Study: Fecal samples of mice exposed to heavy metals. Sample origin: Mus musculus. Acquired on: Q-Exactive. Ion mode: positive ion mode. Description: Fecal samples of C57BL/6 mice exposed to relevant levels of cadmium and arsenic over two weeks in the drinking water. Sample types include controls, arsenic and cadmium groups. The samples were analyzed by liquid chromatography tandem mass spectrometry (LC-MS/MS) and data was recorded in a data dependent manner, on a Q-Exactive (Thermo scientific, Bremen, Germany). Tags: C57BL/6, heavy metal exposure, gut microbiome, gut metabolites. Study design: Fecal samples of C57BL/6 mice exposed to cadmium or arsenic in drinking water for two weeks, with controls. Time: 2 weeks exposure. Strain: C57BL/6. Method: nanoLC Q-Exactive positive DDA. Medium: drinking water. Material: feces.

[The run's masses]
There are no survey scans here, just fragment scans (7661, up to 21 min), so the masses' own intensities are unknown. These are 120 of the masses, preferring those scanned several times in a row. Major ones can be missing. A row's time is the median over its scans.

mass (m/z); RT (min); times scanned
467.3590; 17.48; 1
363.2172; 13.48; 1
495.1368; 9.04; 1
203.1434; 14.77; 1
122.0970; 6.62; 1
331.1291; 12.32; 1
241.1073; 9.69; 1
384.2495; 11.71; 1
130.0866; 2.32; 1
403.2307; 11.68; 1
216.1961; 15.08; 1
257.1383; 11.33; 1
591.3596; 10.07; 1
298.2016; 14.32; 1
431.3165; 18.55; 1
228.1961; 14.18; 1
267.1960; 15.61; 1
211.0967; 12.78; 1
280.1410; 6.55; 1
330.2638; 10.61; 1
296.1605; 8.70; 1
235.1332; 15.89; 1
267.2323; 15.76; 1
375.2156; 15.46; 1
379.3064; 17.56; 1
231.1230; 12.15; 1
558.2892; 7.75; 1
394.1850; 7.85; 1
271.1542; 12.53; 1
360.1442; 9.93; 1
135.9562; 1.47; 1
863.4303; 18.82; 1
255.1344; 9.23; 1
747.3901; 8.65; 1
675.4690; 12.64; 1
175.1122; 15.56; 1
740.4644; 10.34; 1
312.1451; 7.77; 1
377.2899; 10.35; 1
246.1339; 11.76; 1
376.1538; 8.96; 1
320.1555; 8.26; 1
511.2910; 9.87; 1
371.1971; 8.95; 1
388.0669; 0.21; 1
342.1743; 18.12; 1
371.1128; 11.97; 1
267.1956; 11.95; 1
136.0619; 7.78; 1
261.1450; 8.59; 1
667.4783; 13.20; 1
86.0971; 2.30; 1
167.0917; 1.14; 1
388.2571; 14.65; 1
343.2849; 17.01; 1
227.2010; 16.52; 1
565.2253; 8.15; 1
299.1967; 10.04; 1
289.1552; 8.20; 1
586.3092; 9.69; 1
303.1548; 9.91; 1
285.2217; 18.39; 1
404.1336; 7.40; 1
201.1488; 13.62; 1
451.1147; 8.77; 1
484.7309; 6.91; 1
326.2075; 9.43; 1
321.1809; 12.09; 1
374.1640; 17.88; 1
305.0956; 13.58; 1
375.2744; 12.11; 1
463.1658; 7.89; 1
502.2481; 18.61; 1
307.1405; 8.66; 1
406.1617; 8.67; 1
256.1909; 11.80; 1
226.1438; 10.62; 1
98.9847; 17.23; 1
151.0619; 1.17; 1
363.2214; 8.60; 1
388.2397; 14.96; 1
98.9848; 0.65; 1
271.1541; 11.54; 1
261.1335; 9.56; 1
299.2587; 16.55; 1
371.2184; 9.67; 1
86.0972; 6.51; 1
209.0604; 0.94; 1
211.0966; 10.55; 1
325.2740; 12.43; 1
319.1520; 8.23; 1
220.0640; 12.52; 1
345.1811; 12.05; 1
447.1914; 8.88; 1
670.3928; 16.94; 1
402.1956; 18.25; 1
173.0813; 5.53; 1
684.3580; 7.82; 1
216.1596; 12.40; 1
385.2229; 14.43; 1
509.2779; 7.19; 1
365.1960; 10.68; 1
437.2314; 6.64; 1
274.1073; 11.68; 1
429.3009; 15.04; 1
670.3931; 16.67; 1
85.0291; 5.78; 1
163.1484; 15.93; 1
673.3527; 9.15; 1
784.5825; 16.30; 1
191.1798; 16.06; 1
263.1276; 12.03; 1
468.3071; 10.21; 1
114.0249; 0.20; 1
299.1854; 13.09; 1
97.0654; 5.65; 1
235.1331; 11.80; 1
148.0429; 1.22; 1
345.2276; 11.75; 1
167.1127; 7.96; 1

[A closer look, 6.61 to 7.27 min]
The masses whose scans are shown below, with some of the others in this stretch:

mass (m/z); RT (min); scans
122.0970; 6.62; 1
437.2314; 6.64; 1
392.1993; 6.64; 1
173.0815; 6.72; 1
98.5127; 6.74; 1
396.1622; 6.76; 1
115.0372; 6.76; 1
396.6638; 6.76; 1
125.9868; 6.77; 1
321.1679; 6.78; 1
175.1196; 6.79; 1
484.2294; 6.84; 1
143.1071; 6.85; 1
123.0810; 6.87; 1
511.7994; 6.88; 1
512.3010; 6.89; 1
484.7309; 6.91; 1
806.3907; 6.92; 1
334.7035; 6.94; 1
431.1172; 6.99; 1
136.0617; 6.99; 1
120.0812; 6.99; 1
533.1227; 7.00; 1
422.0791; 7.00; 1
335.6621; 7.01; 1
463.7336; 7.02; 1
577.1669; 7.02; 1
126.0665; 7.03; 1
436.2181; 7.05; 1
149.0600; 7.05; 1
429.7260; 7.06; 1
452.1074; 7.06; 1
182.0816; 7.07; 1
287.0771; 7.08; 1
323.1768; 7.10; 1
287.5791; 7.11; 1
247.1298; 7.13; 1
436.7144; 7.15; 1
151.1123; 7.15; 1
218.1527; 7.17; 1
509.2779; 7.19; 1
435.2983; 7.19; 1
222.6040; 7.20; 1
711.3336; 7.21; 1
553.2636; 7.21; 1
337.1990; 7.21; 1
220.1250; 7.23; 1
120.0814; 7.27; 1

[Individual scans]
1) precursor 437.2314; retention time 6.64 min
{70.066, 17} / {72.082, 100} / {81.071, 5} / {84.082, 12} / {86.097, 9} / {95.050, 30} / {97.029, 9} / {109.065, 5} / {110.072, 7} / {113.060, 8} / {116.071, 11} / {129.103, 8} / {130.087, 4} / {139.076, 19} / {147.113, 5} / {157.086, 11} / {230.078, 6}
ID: By mass alone: 147.113 C6H15N2O2+, 116.071 C5H10NO2+, 113.060 C6H9O2+, 97.029 C5H5O2+, 95.050 C6H7O+, 86.097 C5H12N+, 84.082 C5H10N+, 72.082 C4H10N+, 70.066 C4H8N+.

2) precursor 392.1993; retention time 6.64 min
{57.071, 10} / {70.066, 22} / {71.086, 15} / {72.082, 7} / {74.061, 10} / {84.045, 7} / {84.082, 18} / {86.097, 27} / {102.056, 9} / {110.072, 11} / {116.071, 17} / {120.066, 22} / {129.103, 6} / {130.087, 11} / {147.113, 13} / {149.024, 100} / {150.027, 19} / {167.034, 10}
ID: By mass alone: 147.113 C6H15N2O2+, 120.066 C4H10NO3+, 116.071 C5H10NO2+, 110.072 C5H8N3+, 102.056 C4H8NO2+, 86.097 C5H12N+, 84.082 C5H10N+, 84.045 C4H6NO+, 74.061 C3H8NO+, 72.082 C4H10N+, 71.086 C5H11+, 70.066 C4H8N+, 57.071 C4H9+.

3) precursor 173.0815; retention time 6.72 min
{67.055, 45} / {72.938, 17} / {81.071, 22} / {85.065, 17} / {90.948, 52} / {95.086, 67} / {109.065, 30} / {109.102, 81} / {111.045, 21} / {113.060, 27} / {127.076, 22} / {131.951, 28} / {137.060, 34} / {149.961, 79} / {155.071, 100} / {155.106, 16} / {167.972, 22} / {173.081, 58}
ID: Ion formula C8H13O4+; adduct and structure open. May be an in-source fragment. Confidence 0.93.
Peaks:
- 173.081: C8H13O4+ (precursor)
- 155.071: C8H11O3+ (loss of H2O)
- 137.060: C8H9O2+ (loss of 2 H2O)
- 127.076: C7H11O2+ (loss of CH2O2)
- 113.060: C6H9O2+ (loss of C2H4O2)
- 111.045: C6H7O2+ (loss of C2H6O2)
- 109.065: C7H9O+ (loss of CH2O2 + H2O)
- 95.086: C7H11+ (loss of CH2O4)
- 85.065: C5H9O+ (loss of C3H4O3)
- 81.071: C6H9+ (loss of C2H4O4)
- 67.055: C5H7+

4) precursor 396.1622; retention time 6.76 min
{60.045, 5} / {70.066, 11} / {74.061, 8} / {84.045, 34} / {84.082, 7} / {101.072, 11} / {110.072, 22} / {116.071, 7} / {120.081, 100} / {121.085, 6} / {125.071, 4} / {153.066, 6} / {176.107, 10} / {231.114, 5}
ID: By mass alone: 120.081 C8H10N+, 116.071 C5H10NO2+, 110.072 C5H8N3+, 101.072 C4H9N2O+, 84.082 C5H10N+, 84.045 C4H6NO+, 74.061 C3H8NO+, 70.066 C4H8N+. Ranked ion formulas (unconfirmed): C14H26N3O10+ 0.42.

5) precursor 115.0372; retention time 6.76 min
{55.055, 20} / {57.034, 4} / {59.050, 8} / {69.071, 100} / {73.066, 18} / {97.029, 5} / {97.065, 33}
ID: By mass alone: 59.050 C3H7O+.

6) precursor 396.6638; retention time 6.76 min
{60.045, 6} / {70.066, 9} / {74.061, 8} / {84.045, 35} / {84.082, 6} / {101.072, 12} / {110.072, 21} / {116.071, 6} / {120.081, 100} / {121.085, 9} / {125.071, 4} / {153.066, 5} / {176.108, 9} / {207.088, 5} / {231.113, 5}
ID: By mass alone: 120.081 C8H10N+, 116.071 C5H10NO2+, 110.072 C5H8N3+, 101.072 C4H9N2O+, 84.082 C5H10N+, 84.045 C4H6NO+, 74.061 C3H8NO+, 70.066 C4H8N+, 60.045 C2H6NO+.

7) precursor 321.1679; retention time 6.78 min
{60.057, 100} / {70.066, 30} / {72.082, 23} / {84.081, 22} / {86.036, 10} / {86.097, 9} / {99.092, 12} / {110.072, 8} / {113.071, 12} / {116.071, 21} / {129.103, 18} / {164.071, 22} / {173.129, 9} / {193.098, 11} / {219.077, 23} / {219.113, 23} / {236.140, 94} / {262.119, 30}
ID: By mass alone: 116.071 C5H10NO2+, 113.071 C5H9N2O+, 110.072 C5H8N3+, 99.092 C5H11N2+, 86.097 C5H12N+, 84.081 C5H10N+, 72.082 C4H10N+, 70.066 C4H8N+. Ranked ion formulas (unconfirmed): C14H21N6O3+ 0.13.

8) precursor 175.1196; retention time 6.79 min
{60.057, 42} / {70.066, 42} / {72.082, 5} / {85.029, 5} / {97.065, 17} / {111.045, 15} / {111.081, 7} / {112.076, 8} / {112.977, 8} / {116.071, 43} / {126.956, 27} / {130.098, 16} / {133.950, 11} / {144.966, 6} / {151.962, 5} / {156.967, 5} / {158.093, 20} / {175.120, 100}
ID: [M+H]+ of C6H14N4O2, probably Arginine, NC(N)=NCCCC(N)C(=O)O. Confidence 0.82. Likely class: Carboxylic acids and derivatives.
Structure candidates for C6H14N4O2 [M+H]+, most likely first:
- Arginine, NC(N)=NCCCC(N)C(=O)O: 82%
- other: 18%
Peaks:
- 175.120: C6H15N4O2+ (precursor)
- 158.093: C6H12N3O2+ (loss of NH3)
- 130.098: C5H12N3O+ (loss of CH3NO)
- 116.071: C5H10NO2+ from *CCCC(N)C(=O)O
- 85.029: C4H5O2+ (loss of C2H10N4)
- 72.082: C4H10N+
- 70.066: C4H8N+

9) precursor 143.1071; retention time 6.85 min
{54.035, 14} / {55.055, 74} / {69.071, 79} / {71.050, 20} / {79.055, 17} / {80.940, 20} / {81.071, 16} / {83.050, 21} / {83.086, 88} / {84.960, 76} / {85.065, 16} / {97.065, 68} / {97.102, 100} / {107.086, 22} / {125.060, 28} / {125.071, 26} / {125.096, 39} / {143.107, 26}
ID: Likely formula C8H14O2 ([M+H]+, ion C8H15O2+). Confidence 0.84.
Peaks:
- 143.107: C8H15O2+ (precursor)
- 125.096: C8H13O+ (loss of H2O)
- 107.086: C8H11+ (loss of 2 H2O)
- 97.102: C7H13+ (loss of CH2O2)
- 97.065: C6H9O+ (loss of C2H6O)
- 85.065: C5H9O+ (loss of C3H6O)
- 83.086: C6H11+ (loss of C2H4O2)
- 83.050: C5H7O+ (loss of C3H8O)
- 81.071: C6H9+ (loss of C2H6O2)
- 79.055: C6H7+
- 71.050: C4H7O+ (loss of C4H8O)
- 69.071: C5H9+ (loss of C3H6O2)
- 55.055: C4H7+ (loss of C4H8O2)

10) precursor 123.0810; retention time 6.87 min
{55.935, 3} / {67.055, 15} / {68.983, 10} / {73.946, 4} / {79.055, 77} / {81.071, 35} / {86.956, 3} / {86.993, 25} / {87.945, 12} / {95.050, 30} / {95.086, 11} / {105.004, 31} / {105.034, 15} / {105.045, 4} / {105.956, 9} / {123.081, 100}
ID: Likely formula C8H10O ([M+H]+, ion C8H11O+). Confidence 0.98.
Structure candidates for C8H10O [M+H]+, most likely first:
- 1-Phenylethanol, CC(O)c1ccccc1: 6%
- 4-Ethylphenol, CCc1ccc(O)cc1: 4%
- other: 90%
Peaks:
- 123.081: C8H11O+ (precursor)
- 95.086: C7H11+ (loss of CO)
- 95.050: C6H7O+ (loss of C2H4)
- 81.071: C6H9+ (loss of C2H2O)
- 79.055: C6H7+ (loss of C2H4O)
- 67.055: C5H7+ (loss of C3H4O)

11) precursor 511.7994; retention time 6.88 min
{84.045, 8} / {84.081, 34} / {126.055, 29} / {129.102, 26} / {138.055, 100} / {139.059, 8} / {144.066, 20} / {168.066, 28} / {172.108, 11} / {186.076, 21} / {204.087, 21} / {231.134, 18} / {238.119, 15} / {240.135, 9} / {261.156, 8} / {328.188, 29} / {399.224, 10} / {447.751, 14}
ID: By mass alone: 172.108 C7H14N3O2+, 144.066 C6H10NO3+, 84.081 C5H10N+, 84.045 C4H6NO+.

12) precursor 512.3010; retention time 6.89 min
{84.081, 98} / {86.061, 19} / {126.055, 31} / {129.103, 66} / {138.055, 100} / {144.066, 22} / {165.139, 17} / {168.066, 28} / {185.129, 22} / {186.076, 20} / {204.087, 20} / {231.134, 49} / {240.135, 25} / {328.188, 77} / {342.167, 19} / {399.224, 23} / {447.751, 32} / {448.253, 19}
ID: By mass alone: 165.139 C10H17N2+, 144.066 C6H10NO3+, 86.061 C4H8NO+, 84.081 C5H10N+.

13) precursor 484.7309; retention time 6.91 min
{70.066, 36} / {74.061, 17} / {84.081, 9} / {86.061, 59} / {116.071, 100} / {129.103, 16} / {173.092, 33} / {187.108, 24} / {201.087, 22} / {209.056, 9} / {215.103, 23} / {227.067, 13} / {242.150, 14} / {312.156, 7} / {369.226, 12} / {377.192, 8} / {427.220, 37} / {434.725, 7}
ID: By mass alone: 173.092 C7H13N2O3+, 116.071 C5H10NO2+, 86.061 C4H8NO+, 84.081 C5H10N+, 74.061 C3H8NO+, 70.066 C4H8N+.

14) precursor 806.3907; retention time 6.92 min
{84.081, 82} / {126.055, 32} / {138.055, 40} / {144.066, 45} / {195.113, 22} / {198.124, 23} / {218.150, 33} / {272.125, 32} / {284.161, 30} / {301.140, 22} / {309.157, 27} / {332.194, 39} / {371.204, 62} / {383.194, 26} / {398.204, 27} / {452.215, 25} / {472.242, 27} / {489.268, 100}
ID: Likely formula C32H55N9O15 ([M+H]+, ion C32H56N9O15+). Confidence 0.99.
Peaks:
- 332.194: C13H26N5O5+
- 301.140: C13H21N2O6+
- 284.161: C13H22N3O4+
- 272.125: C11H18N3O5+
- 218.150: C9H20N3O3+
- 198.124: C9H16N3O2+
- 195.113: C10H15N2O2+
- 144.066: C6H10NO3+
- 138.055: C7H8NO2+
- 126.055: C6H8NO2+
- 84.081: C5H10N+

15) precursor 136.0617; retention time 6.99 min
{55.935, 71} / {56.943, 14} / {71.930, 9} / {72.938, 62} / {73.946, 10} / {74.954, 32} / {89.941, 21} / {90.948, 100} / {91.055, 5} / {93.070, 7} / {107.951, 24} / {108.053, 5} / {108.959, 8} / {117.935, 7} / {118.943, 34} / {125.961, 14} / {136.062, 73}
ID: Best ion formula, uncertain: C5H6N5+. Much of the strong signal is not assigned to this ion.

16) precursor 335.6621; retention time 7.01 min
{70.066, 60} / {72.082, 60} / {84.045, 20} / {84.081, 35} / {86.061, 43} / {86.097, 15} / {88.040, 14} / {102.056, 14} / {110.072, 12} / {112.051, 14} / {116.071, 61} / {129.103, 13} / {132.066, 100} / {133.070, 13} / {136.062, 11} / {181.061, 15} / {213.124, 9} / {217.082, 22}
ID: By mass alone: 132.066 C5H10NO3+, 116.071 C5H10NO2+, 112.051 C4H6N3O+, 110.072 C5H8N3+, 102.056 C4H8NO2+, 88.040 C3H6NO2+, 86.097 C5H12N+, 86.061 C4H8NO+, 84.081 C5H10N+, 84.045 C4H6NO+, 72.082 C4H10N+, 70.066 C4H8N+.

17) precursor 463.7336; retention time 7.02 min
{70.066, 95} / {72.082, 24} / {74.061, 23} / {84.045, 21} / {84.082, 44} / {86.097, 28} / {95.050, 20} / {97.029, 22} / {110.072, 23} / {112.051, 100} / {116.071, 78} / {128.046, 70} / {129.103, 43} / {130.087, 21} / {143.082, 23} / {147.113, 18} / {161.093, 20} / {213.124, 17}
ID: By mass alone: 161.093 C6H13N2O3+, 147.113 C6H15N2O2+, 143.082 C6H11N2O2+, 116.071 C5H10NO2+, 112.051 C4H6N3O+, 97.029 C5H5O2+, 95.050 C6H7O+, 86.097 C5H12N+, 84.082 C5H10N+, 84.045 C4H6NO+, 74.061 C3H8NO+, 72.082 C4H10N+, 70.066 C4H8N+.

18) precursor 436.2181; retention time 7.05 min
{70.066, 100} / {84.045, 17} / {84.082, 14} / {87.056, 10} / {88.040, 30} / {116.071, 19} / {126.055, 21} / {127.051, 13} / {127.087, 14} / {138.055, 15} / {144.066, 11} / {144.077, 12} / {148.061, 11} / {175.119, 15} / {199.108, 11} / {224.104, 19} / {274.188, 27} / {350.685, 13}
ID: By mass alone: 144.077 C5H10N3O2+, 144.066 C6H10NO3+, 127.051 C5H7N2O2+, 116.071 C5H10NO2+, 88.040 C3H6NO2+, 87.056 C3H7N2O+, 84.082 C5H10N+, 84.045 C4H6NO+, 70.066 C4H8N+.

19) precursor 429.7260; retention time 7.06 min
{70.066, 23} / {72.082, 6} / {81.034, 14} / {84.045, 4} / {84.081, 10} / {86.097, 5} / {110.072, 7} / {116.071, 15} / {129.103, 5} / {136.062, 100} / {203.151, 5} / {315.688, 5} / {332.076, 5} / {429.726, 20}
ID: By mass alone: 116.071 C5H10NO2+, 110.072 C5H8N3+, 86.097 C5H12N+, 84.081 C5H10N+, 81.034 C5H5O+, 72.082 C4H10N+, 70.066 C4H8N+.

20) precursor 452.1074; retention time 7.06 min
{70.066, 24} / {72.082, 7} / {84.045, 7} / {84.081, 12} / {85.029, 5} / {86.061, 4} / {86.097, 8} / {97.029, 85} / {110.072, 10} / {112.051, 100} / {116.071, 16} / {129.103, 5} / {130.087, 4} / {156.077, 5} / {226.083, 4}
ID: By mass alone: 116.071 C5H10NO2+, 112.051 C4H6N3O+, 97.029 C5H5O2+, 86.097 C5H12N+, 84.081 C5H10N+, 84.045 C4H6NO+, 72.082 C4H10N+, 70.066 C4H8N+. Ranked ion formulas (unconfirmed): C26H18N3O3S+ 0.24; C15H23N3O11P+ 0.20.

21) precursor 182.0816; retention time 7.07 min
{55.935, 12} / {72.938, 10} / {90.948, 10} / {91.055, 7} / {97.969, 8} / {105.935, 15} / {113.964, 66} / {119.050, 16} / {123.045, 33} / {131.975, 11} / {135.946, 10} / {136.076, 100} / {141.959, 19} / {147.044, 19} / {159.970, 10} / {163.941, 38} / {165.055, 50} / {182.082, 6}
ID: C9H11NO3, seen as [M+H]+; assigned to Tyrosine, NC(Cc1ccc(O)cc1)C(=O)O. Confidence 0.91. Likely class: Carboxylic acids and derivatives.
Structure candidates for C9H11NO3 [M+H]+, most likely first:
- Tyrosine, NC(Cc1ccc(O)cc1)C(=O)O: 91%
- other: 9%
Peaks:
- 182.082: C9H12NO3+ (precursor)
- 165.055: C9H9O3+ (loss of NH3)
- 147.044: C9H7O2+ (loss of H2O + NH3)
- 136.076: C8H10NO+ tyrosine immonium
- 123.045: C7H7O2+ (loss of C2H5NO)
- 119.050: C8H7O+ (loss of CH5NO2)
- 91.055: C7H7+ benzyl/tropylium

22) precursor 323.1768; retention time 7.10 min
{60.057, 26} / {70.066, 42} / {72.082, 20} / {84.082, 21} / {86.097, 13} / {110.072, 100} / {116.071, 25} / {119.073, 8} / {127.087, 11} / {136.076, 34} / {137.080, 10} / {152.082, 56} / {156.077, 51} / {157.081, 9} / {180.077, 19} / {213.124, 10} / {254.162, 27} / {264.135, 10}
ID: By mass alone: 116.071 C5H10NO2+, 110.072 C5H8N3+, 86.097 C5H12N+, 84.082 C5H10N+, 72.082 C4H10N+, 70.066 C4H8N+.

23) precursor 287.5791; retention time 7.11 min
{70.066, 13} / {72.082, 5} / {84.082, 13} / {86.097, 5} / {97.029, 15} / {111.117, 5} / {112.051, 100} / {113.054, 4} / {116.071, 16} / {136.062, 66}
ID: By mass alone: 86.097 C5H12N+, 84.082 C5H10N+, 70.066 C4H8N+.

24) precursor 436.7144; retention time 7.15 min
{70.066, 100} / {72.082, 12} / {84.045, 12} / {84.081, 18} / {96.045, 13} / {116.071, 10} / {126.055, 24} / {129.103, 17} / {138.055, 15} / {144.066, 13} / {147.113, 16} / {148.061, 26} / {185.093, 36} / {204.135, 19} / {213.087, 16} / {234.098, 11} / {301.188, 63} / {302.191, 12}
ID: By mass alone: 147.113 C6H15N2O2+, 144.066 C6H10NO3+, 116.071 C5H10NO2+, 96.045 C5H6NO+, 84.081 C5H10N+, 84.045 C4H6NO+, 72.082 C4H10N+, 70.066 C4H8N+.

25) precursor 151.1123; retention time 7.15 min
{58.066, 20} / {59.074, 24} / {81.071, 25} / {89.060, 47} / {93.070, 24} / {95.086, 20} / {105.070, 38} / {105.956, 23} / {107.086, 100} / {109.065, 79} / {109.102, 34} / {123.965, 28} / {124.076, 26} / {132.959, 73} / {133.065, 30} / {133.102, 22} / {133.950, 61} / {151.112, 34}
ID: Ion formula C10H15O+; adduct and structure open. Confidence 0.98.
Peaks:
- 151.112: C10H15O+ (precursor)
- 133.102: C10H13+ (loss of H2O)
- 109.102: C8H13+ (loss of C2H2O)
- 109.065: C7H9O+ (loss of C3H6)
- 107.086: C8H11+ (loss of C2H4O)
- 105.070: C8H9+ (loss of C2H6O)
- 95.086: C7H11+ (loss of C3H4O)
- 93.070: C7H9+ (loss of C3H6O)
- 81.071: C6H9+ (loss of C4H6O)

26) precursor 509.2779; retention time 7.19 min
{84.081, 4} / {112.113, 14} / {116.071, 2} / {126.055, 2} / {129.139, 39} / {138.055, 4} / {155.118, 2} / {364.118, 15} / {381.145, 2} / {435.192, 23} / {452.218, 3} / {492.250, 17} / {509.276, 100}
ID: Likely formula C28H36N4O5 ([M+H]+, ion C28H37N4O5+). Confidence 0.95.
Peaks:
- 509.276: C28H37N4O5+ (precursor)
- 492.250: C28H34N3O5+ (loss of NH3)
- 452.218: C25H30N3O5+ (loss of C3H7N)
- 435.192: C25H27N2O5+ (loss of C3H10N2)
- 381.145: C21H21N2O5+
- 155.118: C8H15N2O+
- 138.055: C7H8NO2+
- 129.139: C7H17N2+
- 126.055: C6H8NO2+
- 116.071: C5H10NO2+
- 112.113: C7H14N+
- 84.081: C5H10N+

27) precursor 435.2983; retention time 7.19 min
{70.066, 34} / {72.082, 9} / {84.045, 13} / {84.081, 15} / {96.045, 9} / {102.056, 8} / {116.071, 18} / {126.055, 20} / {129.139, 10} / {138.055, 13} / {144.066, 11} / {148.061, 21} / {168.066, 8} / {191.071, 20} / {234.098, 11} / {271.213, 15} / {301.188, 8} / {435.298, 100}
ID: By mass alone: 144.066 C6H10NO3+, 129.139 C7H17N2+, 116.071 C5H10NO2+, 102.056 C4H8NO2+, 96.045 C5H6NO+, 84.081 C5H10N+, 84.045 C4H6NO+, 72.082 C4H10N+, 70.066 C4H8N+. Ranked ion formulas (unconfirmed): C23H39N4O4+ 0.43.

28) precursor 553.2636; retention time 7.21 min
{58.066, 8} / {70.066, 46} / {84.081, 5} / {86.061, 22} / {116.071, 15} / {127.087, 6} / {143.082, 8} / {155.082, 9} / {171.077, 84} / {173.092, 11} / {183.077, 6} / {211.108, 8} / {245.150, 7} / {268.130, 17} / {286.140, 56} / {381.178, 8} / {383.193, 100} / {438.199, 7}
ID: Likely formula C24H36N6O9 ([M+H]+, ion C24H37N6O9+). Confidence 0.92.
Structure candidates for C24H36N6O9 [M+H]+, most likely first:
- O=C(NCC(=O)N1CCCC1C(=O)N1CC(O)CC1C(=O)NCC(=O)N1CCCC1C(=O)O)C1CC(O)CN1 (in silico): 13%
- other: 87%
Peaks:
- 438.199: C19H28N5O7+
- 383.193: C17H27N4O6+
- 381.178: C17H25N4O6+
- 286.140: C12H20N3O5+
- 268.130: C12H18N3O4+
- 245.150: C11H21N2O4+
- 211.108: C10H15N2O3+
- 183.077: C8H11N2O3+
- 173.092: C7H13N2O3+
- 171.077: C7H11N2O3+
- 155.082: C7H11N2O2+
- 143.082: C6H11N2O2+
- 127.087: C6H11N2O+
- 116.071: C5H10NO2+
- 86.061: C4H8NO+
- 84.081: C5H10N+
- 70.066: C4H8N+
- 58.066: C3H8N+

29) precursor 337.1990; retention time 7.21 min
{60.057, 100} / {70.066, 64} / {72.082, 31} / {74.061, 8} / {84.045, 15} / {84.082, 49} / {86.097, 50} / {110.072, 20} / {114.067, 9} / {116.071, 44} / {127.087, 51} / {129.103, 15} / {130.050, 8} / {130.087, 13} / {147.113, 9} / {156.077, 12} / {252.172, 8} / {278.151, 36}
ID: By mass alone: 156.077 C6H10N3O2+, 147.113 C6H15N2O2+, 130.050 C5H8NO3+, 116.071 C5H10NO2+, 114.067 C4H8N3O+, 86.097 C5H12N+, 84.082 C5H10N+, 84.045 C4H6NO+, 74.061 C3H8NO+, 72.082 C4H10N+, 70.066 C4H8N+. Ranked ion formulas (unconfirmed): C15H25N6O3+ 0.17.

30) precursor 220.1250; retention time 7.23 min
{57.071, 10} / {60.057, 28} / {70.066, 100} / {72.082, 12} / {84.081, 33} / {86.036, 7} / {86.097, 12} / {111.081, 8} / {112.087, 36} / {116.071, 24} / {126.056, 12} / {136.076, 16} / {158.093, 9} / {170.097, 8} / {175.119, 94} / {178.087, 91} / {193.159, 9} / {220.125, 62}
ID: No confident match or formula.

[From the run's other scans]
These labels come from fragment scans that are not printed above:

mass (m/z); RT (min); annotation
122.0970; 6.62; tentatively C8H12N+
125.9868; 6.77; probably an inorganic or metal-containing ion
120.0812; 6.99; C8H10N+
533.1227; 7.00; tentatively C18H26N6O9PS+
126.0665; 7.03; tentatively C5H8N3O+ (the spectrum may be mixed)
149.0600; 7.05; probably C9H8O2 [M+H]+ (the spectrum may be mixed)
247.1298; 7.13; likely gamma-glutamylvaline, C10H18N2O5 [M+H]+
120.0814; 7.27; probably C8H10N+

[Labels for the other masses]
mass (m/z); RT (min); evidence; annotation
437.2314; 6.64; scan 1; unknown
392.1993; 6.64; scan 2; unknown
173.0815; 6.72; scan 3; C8H13O4+
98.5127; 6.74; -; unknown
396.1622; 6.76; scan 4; unknown
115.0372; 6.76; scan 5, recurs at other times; unknown (perhaps background, or a peak's tail)
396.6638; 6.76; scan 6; unknown
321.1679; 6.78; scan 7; unknown
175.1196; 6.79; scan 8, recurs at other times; likely Arginine, C6H14N4O2 [M+H]+ (perhaps background, or a peak's tail)
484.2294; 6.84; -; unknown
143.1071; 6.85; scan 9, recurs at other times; probably C8H14O2 [M+H]+ (perhaps background, or a peak's tail)
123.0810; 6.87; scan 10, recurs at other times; probably C8H10O [M+H]+ (perhaps background, or a peak's tail)
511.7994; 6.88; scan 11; unknown
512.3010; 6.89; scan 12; unknown
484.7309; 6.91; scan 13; unknown
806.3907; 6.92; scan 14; probably C32H55N9O15 [M+H]+
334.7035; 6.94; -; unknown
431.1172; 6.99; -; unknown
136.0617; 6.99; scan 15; tentatively C5H6N5+ (the spectrum may be mixed)
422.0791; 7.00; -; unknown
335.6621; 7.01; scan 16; unknown
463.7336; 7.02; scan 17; unknown
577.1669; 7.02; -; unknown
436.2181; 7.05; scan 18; unknown
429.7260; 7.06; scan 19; unknown
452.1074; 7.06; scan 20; unknown
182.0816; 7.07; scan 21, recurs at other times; Tyrosine, C9H11NO3 [M+H]+ (perhaps background, or a peak's tail)
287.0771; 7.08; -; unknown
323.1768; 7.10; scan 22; unknown
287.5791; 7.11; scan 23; unknown
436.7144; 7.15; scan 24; unknown
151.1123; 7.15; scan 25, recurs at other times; C10H15O+ (perhaps background, or a peak's tail)
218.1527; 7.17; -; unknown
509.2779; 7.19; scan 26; probably C28H36N4O5 [M+H]+
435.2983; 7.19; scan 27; unknown
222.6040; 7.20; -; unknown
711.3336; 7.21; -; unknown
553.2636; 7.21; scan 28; probably C24H36N6O9 [M+H]+
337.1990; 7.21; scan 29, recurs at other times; unknown (perhaps background, or a peak's tail)
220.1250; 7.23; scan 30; unknown